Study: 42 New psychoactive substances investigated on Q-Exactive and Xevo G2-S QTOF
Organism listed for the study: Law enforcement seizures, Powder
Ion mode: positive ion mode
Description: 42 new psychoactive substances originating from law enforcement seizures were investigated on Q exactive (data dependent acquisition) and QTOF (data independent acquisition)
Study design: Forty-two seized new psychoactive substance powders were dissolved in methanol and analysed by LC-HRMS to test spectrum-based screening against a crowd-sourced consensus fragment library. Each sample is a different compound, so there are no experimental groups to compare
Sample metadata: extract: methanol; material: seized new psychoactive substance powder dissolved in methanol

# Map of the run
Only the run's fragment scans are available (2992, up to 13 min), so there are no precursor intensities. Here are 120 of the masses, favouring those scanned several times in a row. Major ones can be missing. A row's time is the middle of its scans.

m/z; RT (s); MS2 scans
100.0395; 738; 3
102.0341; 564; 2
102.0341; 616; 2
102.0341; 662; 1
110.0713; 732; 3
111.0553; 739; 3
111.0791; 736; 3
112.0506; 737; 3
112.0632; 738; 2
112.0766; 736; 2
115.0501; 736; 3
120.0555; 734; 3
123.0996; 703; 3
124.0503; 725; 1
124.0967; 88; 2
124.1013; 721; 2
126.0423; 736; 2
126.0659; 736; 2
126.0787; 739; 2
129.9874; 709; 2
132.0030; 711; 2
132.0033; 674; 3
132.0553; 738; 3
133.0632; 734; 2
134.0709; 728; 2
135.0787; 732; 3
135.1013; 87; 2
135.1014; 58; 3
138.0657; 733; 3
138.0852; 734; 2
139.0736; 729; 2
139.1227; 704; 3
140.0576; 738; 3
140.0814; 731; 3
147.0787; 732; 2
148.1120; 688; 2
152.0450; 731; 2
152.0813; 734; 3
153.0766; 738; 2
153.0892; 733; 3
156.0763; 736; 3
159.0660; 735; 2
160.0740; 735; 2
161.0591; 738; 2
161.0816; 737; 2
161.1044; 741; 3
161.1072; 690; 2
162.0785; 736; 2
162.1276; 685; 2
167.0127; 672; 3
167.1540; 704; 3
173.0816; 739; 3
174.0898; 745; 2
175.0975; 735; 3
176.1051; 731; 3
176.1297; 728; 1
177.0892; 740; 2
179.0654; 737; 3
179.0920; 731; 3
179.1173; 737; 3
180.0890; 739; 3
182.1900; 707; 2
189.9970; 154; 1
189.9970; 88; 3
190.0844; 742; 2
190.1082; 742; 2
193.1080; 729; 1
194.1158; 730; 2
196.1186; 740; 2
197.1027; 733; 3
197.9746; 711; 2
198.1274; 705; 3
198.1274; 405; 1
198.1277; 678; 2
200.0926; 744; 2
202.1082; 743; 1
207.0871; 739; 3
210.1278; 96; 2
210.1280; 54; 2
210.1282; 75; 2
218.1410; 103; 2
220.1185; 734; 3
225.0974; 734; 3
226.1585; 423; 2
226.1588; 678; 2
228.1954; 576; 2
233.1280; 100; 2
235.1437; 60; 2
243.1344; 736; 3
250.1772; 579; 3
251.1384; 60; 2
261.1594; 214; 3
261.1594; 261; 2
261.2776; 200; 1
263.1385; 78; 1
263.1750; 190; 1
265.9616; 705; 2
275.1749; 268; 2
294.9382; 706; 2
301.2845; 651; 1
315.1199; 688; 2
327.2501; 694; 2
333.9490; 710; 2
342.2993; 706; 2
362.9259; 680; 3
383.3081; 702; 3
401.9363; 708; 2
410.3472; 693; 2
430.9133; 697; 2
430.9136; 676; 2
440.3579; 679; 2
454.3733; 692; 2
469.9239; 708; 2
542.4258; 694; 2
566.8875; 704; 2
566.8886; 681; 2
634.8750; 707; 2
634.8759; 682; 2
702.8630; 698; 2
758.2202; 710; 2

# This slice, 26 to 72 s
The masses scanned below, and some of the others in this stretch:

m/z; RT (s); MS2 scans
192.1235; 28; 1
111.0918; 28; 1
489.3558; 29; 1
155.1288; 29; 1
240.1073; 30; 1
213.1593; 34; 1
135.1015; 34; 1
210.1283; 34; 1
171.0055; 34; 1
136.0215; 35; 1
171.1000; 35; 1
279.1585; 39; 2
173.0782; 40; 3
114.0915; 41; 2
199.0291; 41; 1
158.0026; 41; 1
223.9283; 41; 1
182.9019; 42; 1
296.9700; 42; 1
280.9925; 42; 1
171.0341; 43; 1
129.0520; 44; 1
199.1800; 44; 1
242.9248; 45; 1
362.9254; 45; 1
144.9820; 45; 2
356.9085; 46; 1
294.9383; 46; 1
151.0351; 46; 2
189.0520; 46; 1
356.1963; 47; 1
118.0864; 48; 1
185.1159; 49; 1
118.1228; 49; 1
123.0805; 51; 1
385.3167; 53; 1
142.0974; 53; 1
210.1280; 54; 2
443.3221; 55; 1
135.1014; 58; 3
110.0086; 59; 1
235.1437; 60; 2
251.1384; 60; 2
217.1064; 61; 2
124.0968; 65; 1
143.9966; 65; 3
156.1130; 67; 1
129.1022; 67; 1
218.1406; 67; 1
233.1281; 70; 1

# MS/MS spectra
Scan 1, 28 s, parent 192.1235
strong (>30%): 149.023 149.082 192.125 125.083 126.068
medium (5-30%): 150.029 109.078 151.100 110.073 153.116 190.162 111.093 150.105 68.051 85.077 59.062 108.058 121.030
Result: Tentative composition C9H14N5+. The call may need more than this one scan. (p = 0.59).
Peak assignments: 192.125: C9H14N5+ precursor; 151.100: C7H11N4+ (loss of C2H3N); 150.105: C8H12N3+ (loss of CH2N2); 149.082: C7H9N4+ (loss of C2H5N); 125.083: C5H9N4+ (loss of C4H5N); 111.093: C6H11N2+ (loss of C3H3N3); 110.073: C5H8N3+ (loss of C4H6N2); 109.078: C6H9N2+ (loss of C3H5N3); 108.058: C5H6N3+ (loss of C4H8N2); 85.077: C4H9N2+ (loss of C5H5N3); 68.051: C4H6N+ (loss of C5H8N4); 59.062: C2H7N2+ (loss of C7H7N3)

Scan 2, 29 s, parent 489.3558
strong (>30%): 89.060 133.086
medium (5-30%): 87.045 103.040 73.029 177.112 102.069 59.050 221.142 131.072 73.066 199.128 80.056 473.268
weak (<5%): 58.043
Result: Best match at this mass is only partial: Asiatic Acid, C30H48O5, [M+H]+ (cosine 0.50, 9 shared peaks). Low-mass fragments fit 103.040 C4H7O3+, 89.060 C4H9O2+, 87.045 C4H7O2+, 73.066 C4H9O+, 73.029 C3H5O2+, 59.050 C3H7O+. Often a marker: 89.060 (polyethylene glycol unit); isomers are possible.

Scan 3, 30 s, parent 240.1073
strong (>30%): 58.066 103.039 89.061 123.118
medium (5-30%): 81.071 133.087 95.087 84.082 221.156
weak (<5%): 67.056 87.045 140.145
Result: Ranked ion formulas (unconfirmed): C8H18NO7+, score 0.67. If C8H18NO7+: fragments: 133.087 C6H13O3+, 103.039 C4H7O3+, 95.087 C7H11+, 89.061 C4H9O2+, 87.045 C4H7O2+, 81.071 C6H9+, 67.056 C5H7+.

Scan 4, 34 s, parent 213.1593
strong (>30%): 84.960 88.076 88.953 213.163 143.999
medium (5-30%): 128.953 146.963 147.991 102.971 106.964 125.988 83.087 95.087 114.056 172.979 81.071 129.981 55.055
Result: Tentative composition C11H21N2O2+. The call may need more than this one scan. Some main peaks are unassigned, so the spectrum may be mixed.

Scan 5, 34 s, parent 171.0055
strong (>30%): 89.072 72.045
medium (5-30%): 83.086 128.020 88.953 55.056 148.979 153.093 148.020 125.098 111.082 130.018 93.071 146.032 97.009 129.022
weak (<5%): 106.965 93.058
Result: Tentative composition C8H4NaO3+. This ion alone may not settle the call. Some main peaks are unassigned, so the spectrum may be mixed.

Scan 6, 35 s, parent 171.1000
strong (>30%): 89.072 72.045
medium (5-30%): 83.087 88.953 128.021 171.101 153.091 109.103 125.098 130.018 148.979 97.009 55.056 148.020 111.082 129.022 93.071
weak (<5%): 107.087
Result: No annotation.

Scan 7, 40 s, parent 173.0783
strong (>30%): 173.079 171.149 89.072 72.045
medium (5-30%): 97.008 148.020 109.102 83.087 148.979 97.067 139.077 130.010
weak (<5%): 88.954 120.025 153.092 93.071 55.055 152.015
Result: Tentative composition C6H14NaO4+. The call may need more than this one scan. Some main peaks are unassigned, so the spectrum may be mixed.

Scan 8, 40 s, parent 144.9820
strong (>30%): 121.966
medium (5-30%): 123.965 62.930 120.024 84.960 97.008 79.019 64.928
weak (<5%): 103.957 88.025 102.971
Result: Reads as inorganic or metal-containing ion. (p = 0.80)

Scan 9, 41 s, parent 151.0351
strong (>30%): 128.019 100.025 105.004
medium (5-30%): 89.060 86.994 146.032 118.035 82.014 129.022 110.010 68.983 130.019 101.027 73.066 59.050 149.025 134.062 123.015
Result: Probably not a sample metabolite as such: magnesium adduct ion, MgC5H7N2O2+. (p = 0.79)

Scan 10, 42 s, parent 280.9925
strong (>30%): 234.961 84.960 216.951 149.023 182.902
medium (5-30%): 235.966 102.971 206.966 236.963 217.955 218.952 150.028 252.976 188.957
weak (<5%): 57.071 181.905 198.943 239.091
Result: Reads as inorganic or metal-containing ion. (p = 0.80)

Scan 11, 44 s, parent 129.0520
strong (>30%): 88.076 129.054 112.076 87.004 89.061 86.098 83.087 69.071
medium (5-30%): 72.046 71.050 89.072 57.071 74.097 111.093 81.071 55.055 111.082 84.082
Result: Losses from the precursor: C3H6 to 87.004. Low-mass fragments fit 89.061 C4H9O2+, 57.071 C4H9+. Often a marker: 89.061 (polyethylene glycol unit); isomers are possible.

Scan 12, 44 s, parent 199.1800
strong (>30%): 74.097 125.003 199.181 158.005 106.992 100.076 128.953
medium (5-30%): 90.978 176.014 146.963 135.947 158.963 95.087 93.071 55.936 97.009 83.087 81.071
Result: Likely formula C11H22N2O ([M+H]+, ion C11H23N2O+). Some main peaks are unassigned, so the spectrum may be mixed.

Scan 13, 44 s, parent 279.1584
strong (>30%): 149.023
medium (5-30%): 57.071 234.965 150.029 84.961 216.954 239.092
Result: Ranked ion formulas (unconfirmed): C16H23O4+, score 0.65. Top candidate: [M+H]+ of C16H22O4. If C16H23O4+: assigned product ions: 149.023 C8H5O3+, 57.071 C4H9+.

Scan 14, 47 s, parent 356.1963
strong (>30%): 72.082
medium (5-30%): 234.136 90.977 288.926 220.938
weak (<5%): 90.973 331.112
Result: Ranked ion formulas (unconfirmed): C20H26N3O3+, score 0.19. Low-mass fragments fit 72.082 C4H10N+.

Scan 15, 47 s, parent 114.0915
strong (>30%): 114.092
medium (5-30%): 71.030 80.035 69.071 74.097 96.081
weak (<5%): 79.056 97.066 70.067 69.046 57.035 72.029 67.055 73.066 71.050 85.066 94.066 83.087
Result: Likely formula C6H11NO ([M+H]+, ion C6H12NO+).

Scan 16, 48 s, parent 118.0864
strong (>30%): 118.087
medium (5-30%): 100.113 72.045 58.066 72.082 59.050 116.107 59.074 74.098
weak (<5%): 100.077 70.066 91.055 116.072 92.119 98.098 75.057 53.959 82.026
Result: Composition C5H12NO2+; not identified further. (p = 0.96).
Peak assignments: 118.087: C5H12NO2+ precursor; 100.077: C5H10NO+ (loss of H2O); 74.098: C4H12N+ (loss of CO2); 72.082: C4H10N+ (loss of CH2O2); 72.045: C3H6NO+ (loss of C2H6O); 70.066: C4H8N+ (loss of CH4O2); 59.050: C3H7O+ (loss of C2H5NO); 58.066: C3H8N+ (loss of C2H4O2)

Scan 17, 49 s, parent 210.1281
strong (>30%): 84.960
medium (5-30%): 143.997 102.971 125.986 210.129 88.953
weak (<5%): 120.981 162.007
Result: Probably not a sample metabolite as such: calcium adduct ion, CaC11H22O+. (p = 0.54)

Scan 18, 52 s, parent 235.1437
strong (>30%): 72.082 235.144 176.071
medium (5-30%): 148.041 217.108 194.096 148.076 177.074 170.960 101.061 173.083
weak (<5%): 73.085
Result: Likely formula C13H18N2O2 ([M+H]+, ion C13H19N2O2+). (p = 0.85).
Peak assignments: 235.144: C13H19N2O2+ precursor; 176.071: C10H10NO2+ (loss of C3H9N); 148.076: C9H10NO+ (loss of C4H9NO); 148.041: C8H6NO2+ (loss of C5H13N); 101.061: C5H9O2+ (loss of C8H10N2); 72.082: C4H10N+ (loss of C9H9NO2)

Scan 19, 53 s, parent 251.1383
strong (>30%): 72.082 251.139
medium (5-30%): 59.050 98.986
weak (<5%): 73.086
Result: Tentative composition C13H19N2O3+. (p = 0.57).
Peak assignments: 251.139: C13H19N2O3+ precursor; 72.082: C4H10N+ (loss of C9H9NO3); 59.050: C3H7O+ (loss of C10H12N2O2)

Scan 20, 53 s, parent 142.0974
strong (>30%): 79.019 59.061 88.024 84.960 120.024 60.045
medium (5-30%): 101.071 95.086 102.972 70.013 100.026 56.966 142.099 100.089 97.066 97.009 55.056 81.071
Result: Likely formula C6H11N3O ([M+H]+, ion C6H12N3O+). Some main peaks are unassigned, so the spectrum may be mixed.

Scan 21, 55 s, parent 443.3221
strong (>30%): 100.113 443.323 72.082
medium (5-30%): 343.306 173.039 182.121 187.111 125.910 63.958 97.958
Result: Likely formula C22H42N4O5 ([M+H]+, ion C22H43N4O5+). A better scan would help confirm this. (p = 0.90).
Chance of each structure for C22H42N4O5 [M+H]+: 13% NCCCCCCNC(=O)CCCCC(=O)NCCCCCCNC(=O)CCC(=O)O (in silico); 87% none of these
Peak assignments: 443.323: C22H43N4O5+ precursor; 343.306: C18H39N4O2+ (loss of C4H4O3); 100.113: C6H14N+; 72.082: C4H10N+

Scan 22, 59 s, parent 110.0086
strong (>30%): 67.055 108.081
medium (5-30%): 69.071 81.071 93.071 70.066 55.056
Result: Unknown.

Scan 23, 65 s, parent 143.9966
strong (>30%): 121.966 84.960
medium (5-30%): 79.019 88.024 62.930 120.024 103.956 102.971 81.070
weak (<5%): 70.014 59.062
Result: Reads as inorganic or metal-containing ion. A better scan would help confirm this. (p = 0.74)

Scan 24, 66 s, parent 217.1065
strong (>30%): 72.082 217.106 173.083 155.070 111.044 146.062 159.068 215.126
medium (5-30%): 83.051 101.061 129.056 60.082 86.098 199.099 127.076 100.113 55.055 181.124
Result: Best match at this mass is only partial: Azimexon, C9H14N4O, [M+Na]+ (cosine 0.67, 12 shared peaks). Low-mass fragments fit 86.098 C5H12N+, 83.051 C5H7O+, 72.082 C4H10N+, 60.082 C3H10N+, 55.055 C4H7+.

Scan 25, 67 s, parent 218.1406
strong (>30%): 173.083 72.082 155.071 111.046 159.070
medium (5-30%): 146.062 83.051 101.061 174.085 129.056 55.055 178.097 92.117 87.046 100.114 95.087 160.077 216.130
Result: Tentative composition C10H20NO4+. The call may need more than this one scan. (p = 0.56).
Peak assignments: 155.071: C8H11O3+; 129.056: C6H9O3+ (loss of C4H11NO); 111.046: C6H7O2+; 101.061: C5H9O2+ (loss of C5H11NO2); 95.087: C7H11+ (loss of C3H9NO4); 87.046: C4H7O2+ (loss of C6H13NO2); 83.051: C5H7O+ (loss of C5H13NO3); 55.055: C4H7+ (loss of C6H13NO4)

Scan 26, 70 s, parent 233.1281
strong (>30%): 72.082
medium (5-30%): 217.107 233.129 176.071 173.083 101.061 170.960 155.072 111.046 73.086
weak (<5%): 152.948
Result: Ranked ion formulas (unconfirmed): C13H17N2O2+, score 0.87. Top candidate: [M+H]+ of C13H16N2O2. If C13H17N2O2+: assigned ions: 176.071 C10H10NO2+, 111.046 C6H7O2+, 101.061 C5H9O2+, 72.082 C4H10N+.

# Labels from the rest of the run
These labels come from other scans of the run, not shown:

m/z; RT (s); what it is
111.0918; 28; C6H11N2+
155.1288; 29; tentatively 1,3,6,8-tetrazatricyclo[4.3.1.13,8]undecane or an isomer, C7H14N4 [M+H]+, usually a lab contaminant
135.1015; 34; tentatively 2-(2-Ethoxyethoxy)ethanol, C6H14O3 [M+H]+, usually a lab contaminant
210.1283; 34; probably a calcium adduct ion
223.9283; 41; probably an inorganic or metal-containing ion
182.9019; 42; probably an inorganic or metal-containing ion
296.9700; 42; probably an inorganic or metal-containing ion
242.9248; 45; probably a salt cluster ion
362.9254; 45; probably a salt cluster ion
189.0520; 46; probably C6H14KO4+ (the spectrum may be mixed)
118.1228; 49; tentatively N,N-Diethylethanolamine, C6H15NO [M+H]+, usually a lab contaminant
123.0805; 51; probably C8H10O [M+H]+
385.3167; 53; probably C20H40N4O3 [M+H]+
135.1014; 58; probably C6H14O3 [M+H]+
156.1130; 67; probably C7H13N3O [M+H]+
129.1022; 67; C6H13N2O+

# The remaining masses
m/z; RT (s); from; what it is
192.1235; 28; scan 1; tentatively C9H14N5+
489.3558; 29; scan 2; unlabelled
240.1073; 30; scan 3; unlabelled
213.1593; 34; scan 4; tentatively C11H21N2O2+ (the spectrum may be mixed)
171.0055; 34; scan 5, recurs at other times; tentatively C8H4NaO3+ (the spectrum may be mixed) (perhaps background, or a peak's tail)
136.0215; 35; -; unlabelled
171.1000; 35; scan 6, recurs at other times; unlabelled (perhaps background, or a peak's tail)
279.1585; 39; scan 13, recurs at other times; unlabelled (perhaps background, or a peak's tail)
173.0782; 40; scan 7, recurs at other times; tentatively C6H14NaO4+ (the spectrum may be mixed) (perhaps background, or a peak's tail)
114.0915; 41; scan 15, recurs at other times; probably C6H11NO [M+H]+ (perhaps background, or a peak's tail)
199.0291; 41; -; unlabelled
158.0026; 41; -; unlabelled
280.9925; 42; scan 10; probably an inorganic or metal-containing ion
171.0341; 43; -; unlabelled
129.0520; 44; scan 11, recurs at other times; unlabelled (perhaps background, or a peak's tail)
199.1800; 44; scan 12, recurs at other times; probably C11H22N2O [M+H]+ (the spectrum may be mixed) (perhaps background, or a peak's tail)
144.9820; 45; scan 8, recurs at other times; probably an inorganic or metal-containing ion (perhaps background, or a peak's tail)
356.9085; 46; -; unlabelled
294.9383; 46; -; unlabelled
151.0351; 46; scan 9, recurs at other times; probably a magnesium adduct ion (perhaps background, or a peak's tail)
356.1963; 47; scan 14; unlabelled
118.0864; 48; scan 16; C5H12NO2+
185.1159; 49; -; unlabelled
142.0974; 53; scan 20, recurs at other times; probably C6H11N3O [M+H]+ (the spectrum may be mixed) (perhaps background, or a peak's tail)
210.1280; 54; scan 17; probably a calcium adduct ion
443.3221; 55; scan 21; probably C22H42N4O5 [M+H]+
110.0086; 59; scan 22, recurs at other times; unlabelled (perhaps background, or a peak's tail)
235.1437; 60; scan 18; probably C13H18N2O2 [M+H]+
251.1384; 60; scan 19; tentatively C13H19N2O3+
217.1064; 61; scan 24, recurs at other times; unlabelled (perhaps background, or a peak's tail)
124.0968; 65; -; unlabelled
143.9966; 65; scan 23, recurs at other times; probably an inorganic or metal-containing ion (perhaps background, or a peak's tail)
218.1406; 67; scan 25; tentatively C10H20NO4+
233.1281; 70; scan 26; unlabelled